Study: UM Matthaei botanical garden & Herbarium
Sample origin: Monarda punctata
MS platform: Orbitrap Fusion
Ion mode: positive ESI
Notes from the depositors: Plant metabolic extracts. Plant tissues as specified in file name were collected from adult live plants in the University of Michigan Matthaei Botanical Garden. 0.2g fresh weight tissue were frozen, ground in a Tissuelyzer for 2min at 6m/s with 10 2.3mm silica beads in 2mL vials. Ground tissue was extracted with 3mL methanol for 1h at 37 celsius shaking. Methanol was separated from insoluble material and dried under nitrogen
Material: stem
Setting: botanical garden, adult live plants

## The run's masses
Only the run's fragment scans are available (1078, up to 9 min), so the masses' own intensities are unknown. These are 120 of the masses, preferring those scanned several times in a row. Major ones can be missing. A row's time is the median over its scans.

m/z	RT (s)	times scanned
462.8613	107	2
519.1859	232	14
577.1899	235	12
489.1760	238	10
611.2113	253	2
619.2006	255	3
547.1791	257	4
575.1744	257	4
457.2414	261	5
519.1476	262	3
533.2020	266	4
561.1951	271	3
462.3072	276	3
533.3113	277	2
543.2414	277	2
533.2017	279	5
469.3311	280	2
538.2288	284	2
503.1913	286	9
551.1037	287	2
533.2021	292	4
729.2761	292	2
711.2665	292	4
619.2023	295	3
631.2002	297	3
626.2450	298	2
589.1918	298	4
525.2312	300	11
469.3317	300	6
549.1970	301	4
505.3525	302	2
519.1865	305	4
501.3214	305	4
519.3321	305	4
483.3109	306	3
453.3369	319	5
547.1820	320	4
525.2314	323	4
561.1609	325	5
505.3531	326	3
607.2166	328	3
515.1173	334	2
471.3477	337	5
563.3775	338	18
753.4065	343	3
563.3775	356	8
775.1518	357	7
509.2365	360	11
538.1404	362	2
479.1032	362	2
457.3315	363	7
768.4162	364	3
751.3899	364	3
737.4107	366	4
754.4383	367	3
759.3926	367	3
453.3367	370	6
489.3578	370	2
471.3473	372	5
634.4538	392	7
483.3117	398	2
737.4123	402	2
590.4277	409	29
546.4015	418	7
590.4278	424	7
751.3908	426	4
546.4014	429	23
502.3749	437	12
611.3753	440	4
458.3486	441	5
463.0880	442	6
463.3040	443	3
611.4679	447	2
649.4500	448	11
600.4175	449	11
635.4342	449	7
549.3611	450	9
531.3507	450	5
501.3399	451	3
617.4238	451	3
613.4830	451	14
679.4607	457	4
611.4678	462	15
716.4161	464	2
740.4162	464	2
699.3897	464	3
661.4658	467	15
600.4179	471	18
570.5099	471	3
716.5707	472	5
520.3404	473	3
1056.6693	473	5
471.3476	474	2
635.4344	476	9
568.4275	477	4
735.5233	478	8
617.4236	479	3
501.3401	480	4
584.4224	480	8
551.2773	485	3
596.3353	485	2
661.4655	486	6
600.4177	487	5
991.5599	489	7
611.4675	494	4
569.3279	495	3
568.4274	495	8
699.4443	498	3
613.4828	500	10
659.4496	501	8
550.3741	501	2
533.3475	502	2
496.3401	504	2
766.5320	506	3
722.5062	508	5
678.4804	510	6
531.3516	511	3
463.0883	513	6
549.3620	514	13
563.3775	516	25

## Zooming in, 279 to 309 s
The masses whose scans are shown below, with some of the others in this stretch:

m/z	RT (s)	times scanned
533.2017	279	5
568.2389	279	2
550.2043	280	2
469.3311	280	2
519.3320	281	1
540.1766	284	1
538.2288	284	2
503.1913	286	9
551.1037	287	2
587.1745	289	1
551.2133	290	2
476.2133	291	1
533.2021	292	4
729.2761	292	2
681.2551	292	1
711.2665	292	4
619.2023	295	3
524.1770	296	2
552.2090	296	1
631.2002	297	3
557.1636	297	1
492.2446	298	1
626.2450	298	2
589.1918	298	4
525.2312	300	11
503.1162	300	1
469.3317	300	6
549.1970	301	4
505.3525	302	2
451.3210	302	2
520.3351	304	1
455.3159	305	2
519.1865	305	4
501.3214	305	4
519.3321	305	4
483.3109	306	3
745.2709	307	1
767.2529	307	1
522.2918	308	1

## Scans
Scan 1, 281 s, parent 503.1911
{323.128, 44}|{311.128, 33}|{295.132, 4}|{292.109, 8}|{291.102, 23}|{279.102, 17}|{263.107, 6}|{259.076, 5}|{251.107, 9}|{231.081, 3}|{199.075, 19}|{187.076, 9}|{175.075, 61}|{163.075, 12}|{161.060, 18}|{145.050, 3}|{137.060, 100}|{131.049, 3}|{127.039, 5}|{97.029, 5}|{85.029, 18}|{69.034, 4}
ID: Ion formula C26H31O10+; adduct and structure open.
Peaks: 323.128 C20H19O4+ loss of C6H12O6 | 311.128 C19H19O4+ loss of C7H12O6 | 291.102 C19H15O3+ | 279.102 C18H15O3+ | 263.107 C18H15O2+ | 259.076 C18H11O2+ | 251.107 C17H15O2+ | 199.075 C13H11O2+ | 187.076 C12H11O2+ | 175.075 C11H11O2+ | 163.075 C10H11O2+ | 161.060 C10H9O2+ | 137.060 C8H9O2+ | 127.039 C6H7O3+ | 97.029 C5H5O2+ | 85.029 C4H5O2+

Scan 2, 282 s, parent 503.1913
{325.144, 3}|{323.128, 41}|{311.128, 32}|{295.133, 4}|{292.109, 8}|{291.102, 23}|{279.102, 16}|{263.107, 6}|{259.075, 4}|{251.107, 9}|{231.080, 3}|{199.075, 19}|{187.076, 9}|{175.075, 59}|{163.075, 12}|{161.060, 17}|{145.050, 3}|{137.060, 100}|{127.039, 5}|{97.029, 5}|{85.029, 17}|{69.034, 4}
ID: Ion formula C26H31O10+; adduct and structure open.
Peaks: 323.128 C20H19O4+ loss of C6H12O6 | 311.128 C19H19O4+ loss of C7H12O6 | 295.133 C19H19O3+ | 291.102 C19H15O3+ | 279.102 C18H15O3+ | 263.107 C18H15O2+ | 259.075 C18H11O2+ | 251.107 C17H15O2+ | 199.075 C13H11O2+ | 187.076 C12H11O2+ | 175.075 C11H11O2+ | 163.075 C10H11O2+ | 161.060 C10H9O2+ | 137.060 C8H9O2+ | 127.039 C6H7O3+ | 97.029 C5H5O2+ | 85.029 C4H5O2+

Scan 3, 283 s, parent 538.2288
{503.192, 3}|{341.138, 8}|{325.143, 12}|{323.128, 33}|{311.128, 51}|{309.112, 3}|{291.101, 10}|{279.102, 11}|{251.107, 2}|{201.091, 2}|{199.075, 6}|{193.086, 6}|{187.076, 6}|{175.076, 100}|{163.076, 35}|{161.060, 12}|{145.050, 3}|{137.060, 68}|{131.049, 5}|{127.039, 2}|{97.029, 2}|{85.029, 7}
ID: [M+NH4]+ of C26H32O11; a weak lead is COc1cc(C2Oc3c(OC)cc(C=CCO)cc3C2COC2OC(CO)C(O)C(O)C2O)ccc1O or something close to it.
Peaks: 341.138 C20H21O5+ loss of C6H15NO6 | 325.143 C20H21O4+ | 311.128 C19H19O4+ | 291.101 C19H15O3+ | 279.102 C18H15O3+ | 199.075 C13H11O2+ | 193.086 C11H13O3+ | 187.076 C12H11O2+ | 175.076 C11H11O2+ | 163.076 C10H11O2+ | 161.060 C10H9O2+ | 137.060 C8H9O2+ | 131.049 C9H7O+ | 85.029 C4H5O2+

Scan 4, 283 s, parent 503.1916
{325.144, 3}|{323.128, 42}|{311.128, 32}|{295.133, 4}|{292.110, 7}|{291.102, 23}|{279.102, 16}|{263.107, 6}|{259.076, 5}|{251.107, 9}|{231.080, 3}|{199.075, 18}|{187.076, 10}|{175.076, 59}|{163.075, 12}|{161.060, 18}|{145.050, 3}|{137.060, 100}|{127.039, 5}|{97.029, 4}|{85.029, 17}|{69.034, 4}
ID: Appears at about the same time as scan 3, and together they fit one molecule, C26H32O11, as [M+NH4]+ there and [M+H-H2O]+ here. The ion is then C26H31O10+.
Peaks: 323.128 C20H19O4+ loss of C6H12O6 | 311.128 C19H19O4+ loss of C7H12O6 | 295.133 C19H19O3+ | 291.102 C19H15O3+ | 279.102 C18H15O3+ | 263.107 C18H15O2+ | 259.076 C18H11O2+ | 251.107 C17H15O2+ | 199.075 C13H11O2+ | 187.076 C12H11O2+ | 175.076 C11H11O2+ | 163.075 C10H11O2+ | 161.060 C10H9O2+ | 137.060 C8H9O2+ | 127.039 C6H7O3+ | 97.029 C5H5O2+ | 85.029 C4H5O2+

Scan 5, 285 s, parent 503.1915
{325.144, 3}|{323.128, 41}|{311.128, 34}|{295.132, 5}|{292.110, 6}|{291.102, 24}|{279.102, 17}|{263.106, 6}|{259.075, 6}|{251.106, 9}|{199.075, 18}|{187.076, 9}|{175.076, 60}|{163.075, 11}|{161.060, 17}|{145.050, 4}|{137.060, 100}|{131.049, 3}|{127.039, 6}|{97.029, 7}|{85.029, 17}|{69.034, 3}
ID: Elutes with scan 3, and the two masses fit one molecule, C26H32O11, as [M+NH4]+ there and [M+H-H2O]+ here. The ion is then C26H31O10+.
Peaks: 323.128 C20H19O4+ loss of C6H12O6 | 311.128 C19H19O4+ loss of C7H12O6 | 291.102 C19H15O3+ | 279.102 C18H15O3+ | 263.106 C18H15O2+ | 251.106 C17H15O2+ | 199.075 C13H11O2+ | 187.076 C12H11O2+ | 175.076 C11H11O2+ | 163.075 C10H11O2+ | 161.060 C10H9O2+ | 145.050 C6H9O4+ | 137.060 C8H9O2+ | 127.039 C6H7O3+ | 97.029 C5H5O2+ | 85.029 C4H5O2+

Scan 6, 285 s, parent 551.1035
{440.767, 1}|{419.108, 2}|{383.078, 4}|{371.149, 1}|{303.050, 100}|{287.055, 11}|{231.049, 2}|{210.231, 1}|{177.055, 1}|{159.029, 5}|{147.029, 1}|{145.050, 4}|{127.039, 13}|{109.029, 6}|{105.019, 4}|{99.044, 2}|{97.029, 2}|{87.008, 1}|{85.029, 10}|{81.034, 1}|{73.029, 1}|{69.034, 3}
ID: Putatively Quercetin 3-O-malonylglucoside (C24H22O15, [M+H]+): O=C(O)CC(=O)OCC1OC(Oc2c(-c3ccc(O)c(O)c3)oc3cc(O)cc(O)c3c2=O)C(O)C(O)C1O Isomers are not excluded.
Peaks: 303.050 C15H11O7+ | 231.049 C9H11O7+ | 159.029 C6H7O5+ | 147.029 C5H7O5+ | 145.050 C6H9O4+ | 127.039 C6H7O3+ | 109.029 C6H5O2+ | 105.019 C3H5O4+ | 99.044 C5H7O2+ | 97.029 C5H5O2+ | 87.008 C3H3O3+ | 85.029 C4H5O2+ | 81.034 C5H5O+ | 73.029 C3H5O2+ | 69.034 C4H5O+

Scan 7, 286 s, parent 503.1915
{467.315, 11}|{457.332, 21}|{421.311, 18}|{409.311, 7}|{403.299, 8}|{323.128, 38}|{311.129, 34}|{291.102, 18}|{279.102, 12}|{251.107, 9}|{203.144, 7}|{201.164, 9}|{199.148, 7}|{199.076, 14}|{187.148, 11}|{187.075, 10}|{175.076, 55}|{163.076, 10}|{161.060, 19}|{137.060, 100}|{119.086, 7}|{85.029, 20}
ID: Appears at about the same time as scan 3, and the two masses fit one molecule, C26H32O11, as [M+NH4]+ there and [M+H-H2O]+ here. The ion is then C26H31O10+.
Peaks: 323.128 C20H19O4+ loss of C6H12O6 | 311.129 C19H19O4+ loss of C7H12O6 | 291.102 C19H15O3+ | 279.102 C18H15O3+ | 251.107 C17H15O2+ | 203.144 C14H19O+ | 201.164 C15H21+ | 199.148 C15H19+ | 199.076 C13H11O2+ | 187.148 C14H19+ | 187.075 C12H11O2+ | 175.076 C11H11O2+ | 163.076 C10H11O2+ | 161.060 C10H9O2+ | 137.060 C8H9O2+ | 119.086 C9H11+ | 85.029 C4H5O2+

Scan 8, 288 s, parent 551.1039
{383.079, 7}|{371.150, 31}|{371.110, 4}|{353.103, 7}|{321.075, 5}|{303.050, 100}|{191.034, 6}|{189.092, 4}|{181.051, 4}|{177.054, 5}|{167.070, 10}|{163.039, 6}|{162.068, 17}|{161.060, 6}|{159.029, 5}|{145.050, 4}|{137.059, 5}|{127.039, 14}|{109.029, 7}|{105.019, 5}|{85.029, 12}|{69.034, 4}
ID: C24H22O15, [M+H]+: Quercetin 3-O-malonylglucoside or an isomer (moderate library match). O=C(O)CC(=O)OCC1OC(Oc2c(-c3ccc(O)c(O)c3)oc3cc(O)cc(O)c3c2=O)C(O)C(O)C1O.
Peaks: 303.050 C15H11O7+ | 159.029 C6H7O5+ | 145.050 C6H9O4+ | 127.039 C6H7O3+ | 109.029 C6H5O2+ | 105.019 C3H5O4+ | 85.029 C4H5O2+ | 69.034 C4H5O+

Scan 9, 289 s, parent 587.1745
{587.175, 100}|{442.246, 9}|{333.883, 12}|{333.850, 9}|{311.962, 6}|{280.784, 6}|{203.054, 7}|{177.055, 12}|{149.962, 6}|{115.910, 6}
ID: Ion formula probably C27H32NaO13+.

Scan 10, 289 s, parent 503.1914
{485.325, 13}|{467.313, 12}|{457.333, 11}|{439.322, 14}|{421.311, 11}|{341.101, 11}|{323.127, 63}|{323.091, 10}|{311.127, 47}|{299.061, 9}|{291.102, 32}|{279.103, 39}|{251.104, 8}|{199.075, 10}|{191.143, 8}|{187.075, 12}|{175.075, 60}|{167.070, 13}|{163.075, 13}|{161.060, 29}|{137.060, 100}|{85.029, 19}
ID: Elutes with scan 3, and the two masses fit one molecule, C26H32O11, as [M+NH4]+ there and [M+H-H2O]+ here. That would make the ion C26H31O10+.
Peaks: 341.101 C19H17O6+ loss of C7H14O4 | 323.127 C20H19O4+ loss of C6H12O6 | 323.091 C19H15O5+ loss of C7H16O5 | 291.102 C19H15O3+ | 199.075 C13H11O2+ | 191.143 C13H19O+ | 187.075 C12H11O2+ | 175.075 C11H11O2+ | 167.070 C9H11O3+ | 163.075 C10H11O2+ | 161.060 C10H9O2+ | 137.060 C8H9O2+ | 85.029 C4H5O2+

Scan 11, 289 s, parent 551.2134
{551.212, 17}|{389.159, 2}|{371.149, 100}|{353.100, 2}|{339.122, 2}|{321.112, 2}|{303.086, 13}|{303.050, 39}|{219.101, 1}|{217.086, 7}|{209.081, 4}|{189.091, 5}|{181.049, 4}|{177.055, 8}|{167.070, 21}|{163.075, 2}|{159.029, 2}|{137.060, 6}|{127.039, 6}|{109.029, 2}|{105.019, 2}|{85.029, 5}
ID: Ion formula probably C27H35O12+.
Peaks: 551.212 precursor | 371.149 C21H23O6+ loss of C6H12O6 | 303.086 C16H15O6+ | 303.050 C15H11O7+ | 217.086 C13H13O3+ | 209.081 C11H13O4+ | 189.091 C12H13O2+ | 181.049 C9H9O4+ | 177.055 C10H9O3+ | 167.070 C9H11O3+ | 137.060 C8H9O2+ | 127.039 C6H7O3+ | 85.029 C4H5O2+

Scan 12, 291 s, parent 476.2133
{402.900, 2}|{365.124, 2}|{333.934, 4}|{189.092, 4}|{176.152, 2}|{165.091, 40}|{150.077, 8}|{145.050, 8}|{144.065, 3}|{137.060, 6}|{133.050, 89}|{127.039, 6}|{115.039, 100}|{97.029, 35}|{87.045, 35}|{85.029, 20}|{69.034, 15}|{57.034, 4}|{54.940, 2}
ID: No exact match. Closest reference: a known compound, CC(C)=CCc1cc(OC2OC(COC3OCC(O)(CO)C3O)C(O)C(O)C2O)ccc1O ([M+NH4]+ 490.2283), shifted by -14.0157 (-CH2). So [M+NH4]+ of C21H30O11. The scaffold is a hypothesis.
Peaks: 189.092 C12H13O2+ | 165.091 C10H13O2+ | 150.077 C5H12NO4+ | 145.050 C6H9O4+ | 133.050 C5H9O4+ | 127.039 C6H7O3+ | 115.039 C5H7O3+ | 97.029 C5H5O2+ | 87.045 C4H7O2+ | 85.029 C4H5O2+ | 69.034 C4H5O+ | 57.034 C3H5O+

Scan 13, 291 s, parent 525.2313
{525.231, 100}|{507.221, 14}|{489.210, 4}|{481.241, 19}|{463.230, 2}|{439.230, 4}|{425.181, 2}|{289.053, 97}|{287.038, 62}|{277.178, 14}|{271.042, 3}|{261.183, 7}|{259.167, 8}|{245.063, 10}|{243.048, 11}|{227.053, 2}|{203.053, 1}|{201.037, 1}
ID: C24H38NaO11+; most likely C24H38O11 as [M+Na]+. No structure assigned.
Peaks: 525.231 precursor | 507.221 C24H36NaO10+ loss of H2O | 481.241 C23H38NaO9+ loss of CO2 | 439.230 C21H36NaO8+ loss of C3H2O3 | 289.053 C9H14NaO9+ | 287.038 C9H12NaO9+ | 277.178 C15H26NaO3+ | 261.183 C15H26NaO2+ | 259.167 C15H24NaO2+ | 245.063 C8H14NaO7+ | 243.048 C8H12NaO7+

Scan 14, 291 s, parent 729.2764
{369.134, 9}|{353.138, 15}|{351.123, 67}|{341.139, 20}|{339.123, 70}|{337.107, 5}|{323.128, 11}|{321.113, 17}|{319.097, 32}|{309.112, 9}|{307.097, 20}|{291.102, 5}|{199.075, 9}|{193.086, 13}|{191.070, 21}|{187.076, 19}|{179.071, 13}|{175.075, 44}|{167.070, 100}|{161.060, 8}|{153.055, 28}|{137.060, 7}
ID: Ion formula C37H45O15+; adduct and structure open.
Peaks: 369.134 C21H21O6+ | 353.138 C21H21O5+ | 351.123 C21H19O5+ | 341.139 C20H21O5+ | 339.123 C20H19O5+ | 337.107 C20H17O5+ | 323.128 C20H19O4+ | 321.113 C20H17O4+ | 319.097 C20H15O4+ | 309.112 C19H17O4+ | 307.097 C19H15O4+ | 291.102 C19H15O3+ | 199.075 C13H11O2+ | 193.086 C11H13O3+ | 191.070 C11H11O3+ | 187.076 C12H11O2+ | 179.071 C10H11O3+ | 175.075 C11H11O2+ | 167.070 C9H11O3+ | 161.060 C10H9O2+ | 153.055 C8H9O3+ | 137.060 C8H9O2+

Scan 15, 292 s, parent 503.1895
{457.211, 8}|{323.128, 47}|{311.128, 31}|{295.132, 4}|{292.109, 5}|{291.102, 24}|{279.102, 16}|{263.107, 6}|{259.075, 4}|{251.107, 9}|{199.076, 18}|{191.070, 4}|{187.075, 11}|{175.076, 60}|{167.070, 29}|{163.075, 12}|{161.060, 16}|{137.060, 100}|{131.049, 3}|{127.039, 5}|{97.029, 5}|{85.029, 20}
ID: Elutes with scan 3, and the two masses fit one molecule, C26H32O11, as [M+NH4]+ there and [M+H-H2O]+ here. That would make the ion C26H31O10+.
Peaks: 323.128 C20H19O4+ loss of C6H12O6 | 311.128 C19H19O4+ loss of C7H12O6 | 291.102 C19H15O3+ | 279.102 C18H15O3+ | 263.107 C18H15O2+ | 251.107 C17H15O2+ | 199.076 C13H11O2+ | 187.075 C12H11O2+ | 175.076 C11H11O2+ | 167.070 C9H11O3+ | 163.075 C10H11O2+ | 161.060 C10H9O2+ | 137.060 C8H9O2+ | 127.039 C6H7O3+ | 97.029 C5H5O2+ | 85.029 C4H5O2+

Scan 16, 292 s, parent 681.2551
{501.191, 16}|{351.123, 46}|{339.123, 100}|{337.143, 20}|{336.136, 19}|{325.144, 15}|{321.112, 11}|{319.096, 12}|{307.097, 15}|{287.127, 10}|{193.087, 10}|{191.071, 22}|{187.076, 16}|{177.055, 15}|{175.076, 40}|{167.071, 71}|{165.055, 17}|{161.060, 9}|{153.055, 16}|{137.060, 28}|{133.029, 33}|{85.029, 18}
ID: Ion formula probably C36H41O13+.
Peaks: 501.191 C30H29O7+ loss of C6H12O6 | 351.123 C21H19O5+ | 339.123 C20H19O5+ | 337.143 C21H21O4+ | 336.136 C21H20O4+• | 325.144 C20H21O4+ | 321.112 C20H17O4+ | 319.096 C20H15O4+ | 307.097 C19H15O4+ | 287.127 C17H19O4+ | 193.087 C11H13O3+ | 191.071 C11H11O3+ | 187.076 C12H11O2+ | 177.055 C10H9O3+ | 175.076 C11H11O2+ | 167.071 C9H11O3+ | 165.055 C9H9O3+ | 161.060 C10H9O2+ | 153.055 C8H9O3+ | 137.060 C8H9O2+ | 133.029 C8H5O2+ | 85.029 C4H5O2+

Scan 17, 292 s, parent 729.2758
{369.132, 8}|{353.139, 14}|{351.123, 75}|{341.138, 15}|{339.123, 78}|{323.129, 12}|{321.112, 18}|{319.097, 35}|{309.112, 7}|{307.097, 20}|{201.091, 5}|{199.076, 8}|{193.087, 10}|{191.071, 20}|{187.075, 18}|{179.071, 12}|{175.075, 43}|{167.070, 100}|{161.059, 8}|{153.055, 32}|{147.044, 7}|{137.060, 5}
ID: Ion formula C37H45O15+; adduct and structure open.
Peaks: 353.139 C21H21O5+ | 351.123 C21H19O5+ | 341.138 C20H21O5+ | 339.123 C20H19O5+ | 321.112 C20H17O4+ | 319.097 C20H15O4+ | 309.112 C19H17O4+ | 307.097 C19H15O4+ | 201.091 C13H13O2+ | 199.076 C13H11O2+ | 193.087 C11H13O3+ | 191.071 C11H11O3+ | 187.075 C12H11O2+ | 179.071 C10H11O3+ | 175.075 C11H11O2+ | 167.070 C9H11O3+ | 161.059 C10H9O2+ | 153.055 C8H9O3+ | 147.044 C9H7O2+ | 137.060 C8H9O2+

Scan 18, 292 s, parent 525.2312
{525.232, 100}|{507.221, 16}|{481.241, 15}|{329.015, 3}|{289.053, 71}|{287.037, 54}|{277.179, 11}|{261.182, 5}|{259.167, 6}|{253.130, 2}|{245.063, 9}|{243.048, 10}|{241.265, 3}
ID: C24H38NaO11+; most likely C24H38O11 as [M+Na]+. No structure assigned.
Peaks: 525.232 precursor | 507.221 C24H36NaO10+ loss of H2O | 481.241 C23H38NaO9+ loss of CO2 | 289.053 C9H14NaO9+ | 287.037 C9H12NaO9+ | 261.182 C15H26NaO2+ | 259.167 C15H24NaO2+ | 245.063 C8H14NaO7+ | 243.048 C8H12NaO7+

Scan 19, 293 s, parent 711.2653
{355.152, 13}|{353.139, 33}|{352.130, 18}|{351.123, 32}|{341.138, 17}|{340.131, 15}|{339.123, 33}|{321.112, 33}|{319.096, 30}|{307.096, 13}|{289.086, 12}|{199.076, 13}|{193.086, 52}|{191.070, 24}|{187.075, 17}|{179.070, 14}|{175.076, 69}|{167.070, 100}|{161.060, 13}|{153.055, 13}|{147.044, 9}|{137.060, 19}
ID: Ion formula probably C37H43O14+.
Peaks: 353.139 C21H21O5+ | 352.130 C21H20O5+• | 351.123 C21H19O5+ | 341.138 C20H21O5+ | 340.131 C20H20O5+• | 339.123 C20H19O5+ | 321.112 C20H17O4+ | 319.096 C20H15O4+ | 289.086 C19H13O3+ | 199.076 C13H11O2+ | 193.086 C11H13O3+ | 191.070 C11H11O3+ | 187.075 C12H11O2+ | 179.070 C10H11O3+ | 175.076 C11H11O2+ | 167.070 C9H11O3+ | 161.060 C10H9O2+ | 153.055 C8H9O3+ | 147.044 C9H7O2+ | 137.060 C8H9O2+

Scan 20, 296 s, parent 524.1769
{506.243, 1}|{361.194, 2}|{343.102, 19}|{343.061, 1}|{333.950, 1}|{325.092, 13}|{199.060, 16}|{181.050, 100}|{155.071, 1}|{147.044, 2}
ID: C24H30NO12+; most likely C24H26O12 as [M+NH4]+. No structure assigned.
Structure candidates for C24H26O12 [M+NH4]+, most likely first: COc1cc(C(=O)OCC2OC(Oc3ccccc3C=CC(=O)O)C(O)C(O)C2O)cc(OC)c1O (in silico) (13%) | not listed (87%)
Peaks: 343.102 C15H19O9+ loss of C9H11NO3 | 325.092 C15H17O8+ loss of C9H13NO4 | 199.060 C9H11O5+ | 181.050 C9H9O4+

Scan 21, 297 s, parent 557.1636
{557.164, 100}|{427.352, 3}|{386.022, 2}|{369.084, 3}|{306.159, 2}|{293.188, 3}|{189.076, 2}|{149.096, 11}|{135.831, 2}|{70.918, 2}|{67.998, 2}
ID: C26H30NaO12+; most likely C26H30O12 as [M+Na]+. No structure assigned. This scan alone may not settle the call.
Peaks: 557.164 precursor | 306.159 C19H23NaO2+• | 293.188 C19H26NaO+ | 189.076 C8H13O5+ | 149.096 C10H13O+

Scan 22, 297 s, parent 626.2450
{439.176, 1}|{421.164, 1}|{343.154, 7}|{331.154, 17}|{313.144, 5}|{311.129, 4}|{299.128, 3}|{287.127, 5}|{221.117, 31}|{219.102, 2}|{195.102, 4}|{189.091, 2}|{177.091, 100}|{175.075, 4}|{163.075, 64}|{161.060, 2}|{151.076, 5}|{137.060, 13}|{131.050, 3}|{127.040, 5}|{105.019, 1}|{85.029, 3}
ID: C29H40NO14+; most likely C29H36O14 as [M+NH4]+. No structure assigned.
Structure candidates for C29H36O14 [M+NH4]+, most likely first: COc1cc(C2Oc3c(OC)cc(CCCO)cc3C2COC2OC(COC(=O)CC(=O)O)C(O)C(O)C2O)ccc1O (in silico) (19%) | not listed (81%)
Peaks: 343.154 C20H23O5+ | 331.154 C19H23O5+ | 313.144 C19H21O4+ | 221.117 C13H17O3+ | 177.091 C11H13O2+ | 163.075 C10H11O2+ | 151.076 C9H11O2+ | 137.060 C8H9O2+ | 127.040 C6H7O3+

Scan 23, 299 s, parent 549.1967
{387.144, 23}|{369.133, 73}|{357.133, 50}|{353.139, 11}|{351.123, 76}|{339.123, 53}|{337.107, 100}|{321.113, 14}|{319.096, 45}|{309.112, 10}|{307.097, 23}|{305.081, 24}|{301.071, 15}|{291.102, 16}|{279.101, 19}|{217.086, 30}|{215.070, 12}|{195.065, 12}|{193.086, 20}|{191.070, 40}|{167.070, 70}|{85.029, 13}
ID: [M+H]+ of C27H32O12; a weak lead is COc1cc(C2Oc3c(OC)cc(C=CC=O)cc3C2COC2OC(CO)C(O)C(O)C2O)cc(OC)c1O or something close to it.
Structure candidates for C27H32O12 [M+H]+, most likely first: COc1cc(C2Oc3c(OC)cc(C=CC=O)cc3C2COC2OC(CO)C(O)C(O)C2O)cc(OC)c1O (27%) | not listed (73%)
Peaks: 387.144 C21H23O7+ loss of C6H10O5 | 369.133 C21H21O6+ loss of C6H12O6 | 357.133 C20H21O6+ loss of C7H12O6 | 353.139 C21H21O5+ loss of C6H12O7 | 351.123 C21H19O5+ loss of C6H14O7 | 339.123 C20H19O5+ | 337.107 C20H17O5+ | 321.113 C20H17O4+ | 309.112 C19H17O4+ | 307.097 C19H15O4+ | 301.071 C16H13O6+ | 291.102 C19H15O3+ | 279.101 C18H15O3+ | 217.086 C13H13O3+ | 215.070 C13H11O3+ | 195.065 C10H11O4+ | 193.086 C11H13O3+ | 191.070 C11H11O3+ | 167.070 C9H11O3+ | 85.029 C4H5O2+

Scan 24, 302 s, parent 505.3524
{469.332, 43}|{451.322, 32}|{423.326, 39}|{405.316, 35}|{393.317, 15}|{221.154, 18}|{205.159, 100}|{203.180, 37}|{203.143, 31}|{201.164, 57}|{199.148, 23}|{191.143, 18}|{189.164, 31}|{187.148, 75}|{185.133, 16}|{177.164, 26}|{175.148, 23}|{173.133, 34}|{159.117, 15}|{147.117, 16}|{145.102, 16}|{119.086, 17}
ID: C30H49O6+; most likely C30H48O6 as [M+H]+. No structure assigned.
Structure candidates for C30H48O6 [M+H]+, most likely first: Myrianthic acid, CC1CCC2(C(=O)O)CCC3(C)C(=CCC4C5(C)CC(O)C(O)C(C)(CO)C5CCC43C)C2C1(C)O (15%) | Arjungenin, CC1(C)CCC2(C(=O)O)CCC3(C)C(=CCC4C5(C)CC(O)C(O)C(C)(CO)C5CCC43C)C2C1O (10%) | 1,2,3,19-Tetrahydroxyurs-12-en-28-oic acid, CC1CCC2(C(=O)O)CCC3(C)C(=CCC4C5(C)C(O)C(O)C(O)C(C)(C)C5CCC43C)C2C1(C)O (4%) | not listed (71%)
Peaks: 469.332 C30H45O4+ loss of 2 H2O | 451.322 C30H43O3+ loss of 3 H2O | 423.326 C29H43O2+ | 405.316 C29H41O+ | 221.154 C14H21O2+ | 205.159 C14H21O+ | 203.180 C15H23+ | 203.143 C14H19O+ | 201.164 C15H21+ | 199.148 C15H19+ | 191.143 C13H19O+ | 189.164 C14H21+ | 187.148 C14H19+ | 185.133 C14H17+ | 177.164 C13H21+ | 175.148 C13H19+ | 173.133 C13H17+ | 159.117 C12H15+ | 147.117 C11H15+ | 145.102 C11H13+ | 119.086 C9H11+

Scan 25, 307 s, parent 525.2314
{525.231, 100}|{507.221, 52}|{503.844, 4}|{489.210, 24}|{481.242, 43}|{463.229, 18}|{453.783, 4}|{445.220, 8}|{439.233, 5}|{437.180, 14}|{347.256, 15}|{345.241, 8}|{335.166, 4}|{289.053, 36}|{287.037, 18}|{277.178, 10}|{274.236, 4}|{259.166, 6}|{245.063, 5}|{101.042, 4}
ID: C24H38NaO11+; most likely C24H38O11 as [M+Na]+. No structure assigned. This scan alone may not settle the call.
Peaks: 525.231 precursor | 507.221 C24H36NaO10+ loss of H2O | 481.242 C23H38NaO9+ loss of CO2 | 445.220 C23H34NaO7+ loss of CH4O4 | 439.233 C23H35O8+ loss of CH3NaO3 | 347.256 C20H36NaO3+ loss of C4H2O8 | 345.241 C20H34NaO3+ loss of C4H4O8 | 289.053 C9H14NaO9+ | 287.037 C9H12NaO9+ | 277.178 C15H26NaO3+ | 245.063 C8H14NaO7+

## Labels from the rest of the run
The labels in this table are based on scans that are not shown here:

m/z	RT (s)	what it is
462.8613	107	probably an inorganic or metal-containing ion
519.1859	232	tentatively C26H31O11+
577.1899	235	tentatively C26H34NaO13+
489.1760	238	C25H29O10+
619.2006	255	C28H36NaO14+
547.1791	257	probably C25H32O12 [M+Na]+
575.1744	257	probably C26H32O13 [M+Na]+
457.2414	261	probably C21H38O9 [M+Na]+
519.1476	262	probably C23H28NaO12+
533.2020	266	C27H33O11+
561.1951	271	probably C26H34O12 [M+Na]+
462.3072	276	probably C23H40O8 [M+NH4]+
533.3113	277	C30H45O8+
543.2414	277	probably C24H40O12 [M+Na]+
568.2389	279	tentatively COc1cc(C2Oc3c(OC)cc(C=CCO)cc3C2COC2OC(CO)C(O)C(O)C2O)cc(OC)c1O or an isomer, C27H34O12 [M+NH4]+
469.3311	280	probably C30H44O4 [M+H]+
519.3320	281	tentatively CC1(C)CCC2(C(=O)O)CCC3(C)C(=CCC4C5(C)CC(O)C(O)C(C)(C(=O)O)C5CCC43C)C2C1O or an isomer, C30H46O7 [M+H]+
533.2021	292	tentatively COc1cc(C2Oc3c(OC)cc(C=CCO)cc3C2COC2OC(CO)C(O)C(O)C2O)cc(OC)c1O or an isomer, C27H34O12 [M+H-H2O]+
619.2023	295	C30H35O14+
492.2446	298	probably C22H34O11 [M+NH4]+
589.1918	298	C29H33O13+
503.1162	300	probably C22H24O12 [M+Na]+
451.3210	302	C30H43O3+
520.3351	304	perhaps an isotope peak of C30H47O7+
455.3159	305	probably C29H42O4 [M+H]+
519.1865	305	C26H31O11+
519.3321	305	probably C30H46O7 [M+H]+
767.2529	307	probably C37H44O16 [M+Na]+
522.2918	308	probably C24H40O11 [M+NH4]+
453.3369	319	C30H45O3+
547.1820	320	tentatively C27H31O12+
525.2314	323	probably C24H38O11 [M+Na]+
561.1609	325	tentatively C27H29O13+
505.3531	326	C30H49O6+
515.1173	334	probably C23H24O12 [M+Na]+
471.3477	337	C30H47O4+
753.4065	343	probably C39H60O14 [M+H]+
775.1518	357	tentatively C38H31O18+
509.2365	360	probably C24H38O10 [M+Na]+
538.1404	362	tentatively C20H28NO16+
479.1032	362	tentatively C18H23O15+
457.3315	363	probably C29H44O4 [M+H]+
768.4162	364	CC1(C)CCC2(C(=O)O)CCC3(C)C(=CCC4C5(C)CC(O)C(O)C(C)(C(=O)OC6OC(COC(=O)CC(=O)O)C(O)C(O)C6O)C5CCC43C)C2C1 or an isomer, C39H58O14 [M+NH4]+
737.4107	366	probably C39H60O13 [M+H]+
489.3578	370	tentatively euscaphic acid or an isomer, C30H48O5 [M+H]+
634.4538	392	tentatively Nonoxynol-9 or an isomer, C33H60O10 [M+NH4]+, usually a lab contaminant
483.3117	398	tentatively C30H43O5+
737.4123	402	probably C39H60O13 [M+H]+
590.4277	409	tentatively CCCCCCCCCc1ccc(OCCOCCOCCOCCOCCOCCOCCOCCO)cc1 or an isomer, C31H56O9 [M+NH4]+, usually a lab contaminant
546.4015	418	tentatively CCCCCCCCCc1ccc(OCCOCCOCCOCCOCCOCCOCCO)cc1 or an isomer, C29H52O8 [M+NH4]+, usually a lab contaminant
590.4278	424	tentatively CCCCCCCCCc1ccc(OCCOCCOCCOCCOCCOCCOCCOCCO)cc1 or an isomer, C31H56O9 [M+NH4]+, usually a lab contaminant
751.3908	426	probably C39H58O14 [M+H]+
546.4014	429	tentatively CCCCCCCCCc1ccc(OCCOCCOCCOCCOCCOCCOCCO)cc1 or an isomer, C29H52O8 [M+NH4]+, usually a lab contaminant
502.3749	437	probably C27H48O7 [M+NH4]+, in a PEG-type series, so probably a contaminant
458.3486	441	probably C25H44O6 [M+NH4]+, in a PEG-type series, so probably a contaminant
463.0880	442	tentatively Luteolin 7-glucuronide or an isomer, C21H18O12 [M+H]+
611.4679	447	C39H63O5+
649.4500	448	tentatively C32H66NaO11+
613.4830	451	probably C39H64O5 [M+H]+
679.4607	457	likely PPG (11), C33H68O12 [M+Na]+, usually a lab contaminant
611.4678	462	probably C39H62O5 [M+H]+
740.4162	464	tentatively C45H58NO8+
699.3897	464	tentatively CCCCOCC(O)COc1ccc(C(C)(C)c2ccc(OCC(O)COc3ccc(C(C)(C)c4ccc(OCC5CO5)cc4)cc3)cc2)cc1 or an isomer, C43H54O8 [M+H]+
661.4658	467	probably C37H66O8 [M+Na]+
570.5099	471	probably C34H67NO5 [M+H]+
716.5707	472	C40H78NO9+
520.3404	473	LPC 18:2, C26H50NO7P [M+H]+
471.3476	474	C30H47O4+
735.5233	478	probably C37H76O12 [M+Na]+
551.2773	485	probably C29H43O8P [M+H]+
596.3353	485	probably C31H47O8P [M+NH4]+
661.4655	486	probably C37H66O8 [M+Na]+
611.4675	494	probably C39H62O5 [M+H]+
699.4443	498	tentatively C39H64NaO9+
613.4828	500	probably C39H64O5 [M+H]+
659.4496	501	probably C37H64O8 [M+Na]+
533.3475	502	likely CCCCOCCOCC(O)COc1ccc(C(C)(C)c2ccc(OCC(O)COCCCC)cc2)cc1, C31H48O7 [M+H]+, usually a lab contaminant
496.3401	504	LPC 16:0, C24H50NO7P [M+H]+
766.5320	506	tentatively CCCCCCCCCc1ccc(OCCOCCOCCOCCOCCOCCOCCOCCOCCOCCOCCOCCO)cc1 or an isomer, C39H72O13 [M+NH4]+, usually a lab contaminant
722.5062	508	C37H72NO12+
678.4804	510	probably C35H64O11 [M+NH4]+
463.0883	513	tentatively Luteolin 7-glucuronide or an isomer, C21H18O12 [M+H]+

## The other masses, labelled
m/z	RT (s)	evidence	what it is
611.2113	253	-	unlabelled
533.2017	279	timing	probably [M+H-H2O]+ of the molecule that gives 568.2389 (C27H34O12)
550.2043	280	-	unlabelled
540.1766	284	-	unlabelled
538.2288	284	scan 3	tentatively COc1cc(C2Oc3c(OC)cc(C=CCO)cc3C2COC2OC(CO)C(O)C(O)C2O)ccc1O or an isomer, C26H32O11 [M+NH4]+
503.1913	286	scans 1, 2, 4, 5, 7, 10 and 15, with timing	probably [M+H-H2O]+ of the molecule that gives 538.2288 (C26H32O11)
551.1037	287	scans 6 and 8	putatively Quercetin 3-O-malonylglucoside or an isomer, C24H22O15 [M+H]+
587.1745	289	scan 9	tentatively C27H32NaO13+
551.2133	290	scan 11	tentatively C27H35O12+
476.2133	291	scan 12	probably C21H30O11 [M+NH4]+
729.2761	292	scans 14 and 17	C37H45O15+
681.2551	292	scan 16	tentatively C36H41O13+
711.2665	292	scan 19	tentatively C37H43O14+
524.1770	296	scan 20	probably C24H26O12 [M+NH4]+
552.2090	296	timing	probably [M+NH4]+ of the molecule that gives 557.1636 (C26H30O12)
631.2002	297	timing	probably [M+Na]+ of the molecule that gives 626.2450 (C29H36O14)
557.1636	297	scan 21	probably C26H30O12 [M+Na]+
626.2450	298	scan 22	probably C29H36O14 [M+NH4]+
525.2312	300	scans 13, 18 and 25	probably C24H38O11 [M+Na]+
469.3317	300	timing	probably [M+H-2H2O]+ of the molecule that gives 505.3525 (C30H48O6)
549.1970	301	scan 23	tentatively COc1cc(C2Oc3c(OC)cc(C=CC=O)cc3C2COC2OC(CO)C(O)C(O)C2O)cc(OC)c1O or an isomer, C27H32O12 [M+H]+
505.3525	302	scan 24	probably C30H48O6 [M+H]+
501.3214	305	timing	probably [M+H-H2O]+ of the molecule that gives 519.3321 (C30H46O7)
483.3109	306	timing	probably [M+H-2H2O]+ of the molecule that gives 519.3321 (C30H46O7)
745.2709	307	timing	probably [M+H]+ of the molecule that gives 767.2529 (C37H44O16)
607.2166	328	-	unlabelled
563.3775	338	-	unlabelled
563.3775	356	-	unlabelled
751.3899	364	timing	probably [M+H]+ of the molecule that gives 768.4162 (C39H58O14)
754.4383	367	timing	probably [M+NH4]+ of the molecule that gives 737.4107 (C39H60O13)
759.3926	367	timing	probably [M+Na]+ of the molecule that gives 737.4107 (C39H60O13)
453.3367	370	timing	probably [M+H-2H2O]+ of the molecule that gives 489.3578 (tentatively euscaphic acid or an isomer)
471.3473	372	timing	probably [M+H-H2O]+ of the molecule that gives 489.3578 (tentatively euscaphic acid or an isomer)
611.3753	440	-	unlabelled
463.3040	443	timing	probably [M+Na]+ of the molecule that gives 458.3486 (C25H44O6), in a PEG-type series, so probably a contaminant
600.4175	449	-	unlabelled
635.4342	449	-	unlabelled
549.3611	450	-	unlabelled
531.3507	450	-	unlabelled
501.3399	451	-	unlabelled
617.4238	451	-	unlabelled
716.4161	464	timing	probably [M+NH4]+ of the molecule that gives 699.3897 (C43H54O8)
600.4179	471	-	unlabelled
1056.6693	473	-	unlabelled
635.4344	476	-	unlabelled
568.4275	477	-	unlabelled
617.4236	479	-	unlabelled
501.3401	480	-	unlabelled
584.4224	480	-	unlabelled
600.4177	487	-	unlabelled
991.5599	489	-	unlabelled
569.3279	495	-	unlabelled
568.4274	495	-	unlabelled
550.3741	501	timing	probably [M+NH4]+ of the molecule that gives 533.3475 (C31H48O7), usually a lab contaminant
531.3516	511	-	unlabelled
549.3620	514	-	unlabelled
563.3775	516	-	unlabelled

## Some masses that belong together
- At 279 s, 2 masses probably come from one molecule, tentatively COc1cc(C2Oc3c(OC)cc(C=CCO)cc3C2COC2OC(CO)C(O)C(O)C2O)cc(OC)c1O or an isomer (C27H34O12): 568.2389 [M+NH4]+ and 533.2017 [M+H-H2O]+.
- At 284 s, 2 masses probably come from one molecule, tentatively COc1cc(C2Oc3c(OC)cc(C=CCO)cc3C2COC2OC(CO)C(O)C(O)C2O)ccc1O or an isomer (C26H32O11): 538.2288 [M+NH4]+ and 503.1913 [M+H-H2O]+.
- At 297 s, 2 masses probably come from one molecule, C26H30O12: 557.1636 [M+Na]+ and 552.2090 [M+NH4]+.
- At 298 s, 2 masses probably come from one molecule, C29H36O14: 626.2450 [M+NH4]+ and 631.2002 [M+Na]+.
- At 302 s, 2 masses probably come from one molecule, C30H48O6: 505.3525 [M+H]+ and 469.3317 [M+H-2H2O]+.
- At 305 s, 3 masses probably come from one molecule, C30H46O7: 519.3321 [M+H]+, 501.3214 [M+H-H2O]+ and 483.3109 [M+H-2H2O]+.
- At 307 s, 2 masses probably come from one molecule, C37H44O16: 767.2529 [M+Na]+ and 745.2709 [M+H]+.
- At 364 s, 2 masses probably come from one molecule, CC1(C)CCC2(C(=O)O)CCC3(C)C(=CCC4C5(C)CC(O)C(O)C(C)(C(=O)OC6OC(COC(=O)CC(=O)O)C(O)C(O)C6O)C5CCC43C)C2C1 or an isomer (C39H58O14): 768.4162 [M+NH4]+ and 751.3899 [M+H]+.
- At 366 s, 3 masses probably come from one molecule, C39H60O13: 737.4107 [M+H]+, 759.3926 [M+Na]+ and 754.4383 [M+NH4]+.
- At 370 s, 3 masses probably come from one molecule, tentatively euscaphic acid or an isomer (C30H48O5): 489.3578 [M+H]+, 471.3473 [M+H-H2O]+ and 453.3367 [M+H-2H2O]+.
- At 441 s, 2 masses probably come from one molecule, C25H44O6, in a PEG-type series, so probably a contaminant: 458.3486 [M+NH4]+ and 463.3040 [M+Na]+.
- At 464 s, 2 masses probably come from one molecule, tentatively CCCCOCC(O)COc1ccc(C(C)(C)c2ccc(OCC(O)COc3ccc(C(C)(C)c4ccc(OCC5CO5)cc4)cc3)cc2)cc1 or an isomer (C43H54O8): 699.3897 [M+H]+ and 716.4161 [M+NH4]+.
- At 502 s, 2 masses probably come from one molecule, likely CCCCOCCOCC(O)COc1ccc(C(C)(C)c2ccc(OCC(O)COCCCC)cc2)cc1 (C31H48O7), usually a lab contaminant: 533.3475 [M+H]+ and 550.3741 [M+NH4]+.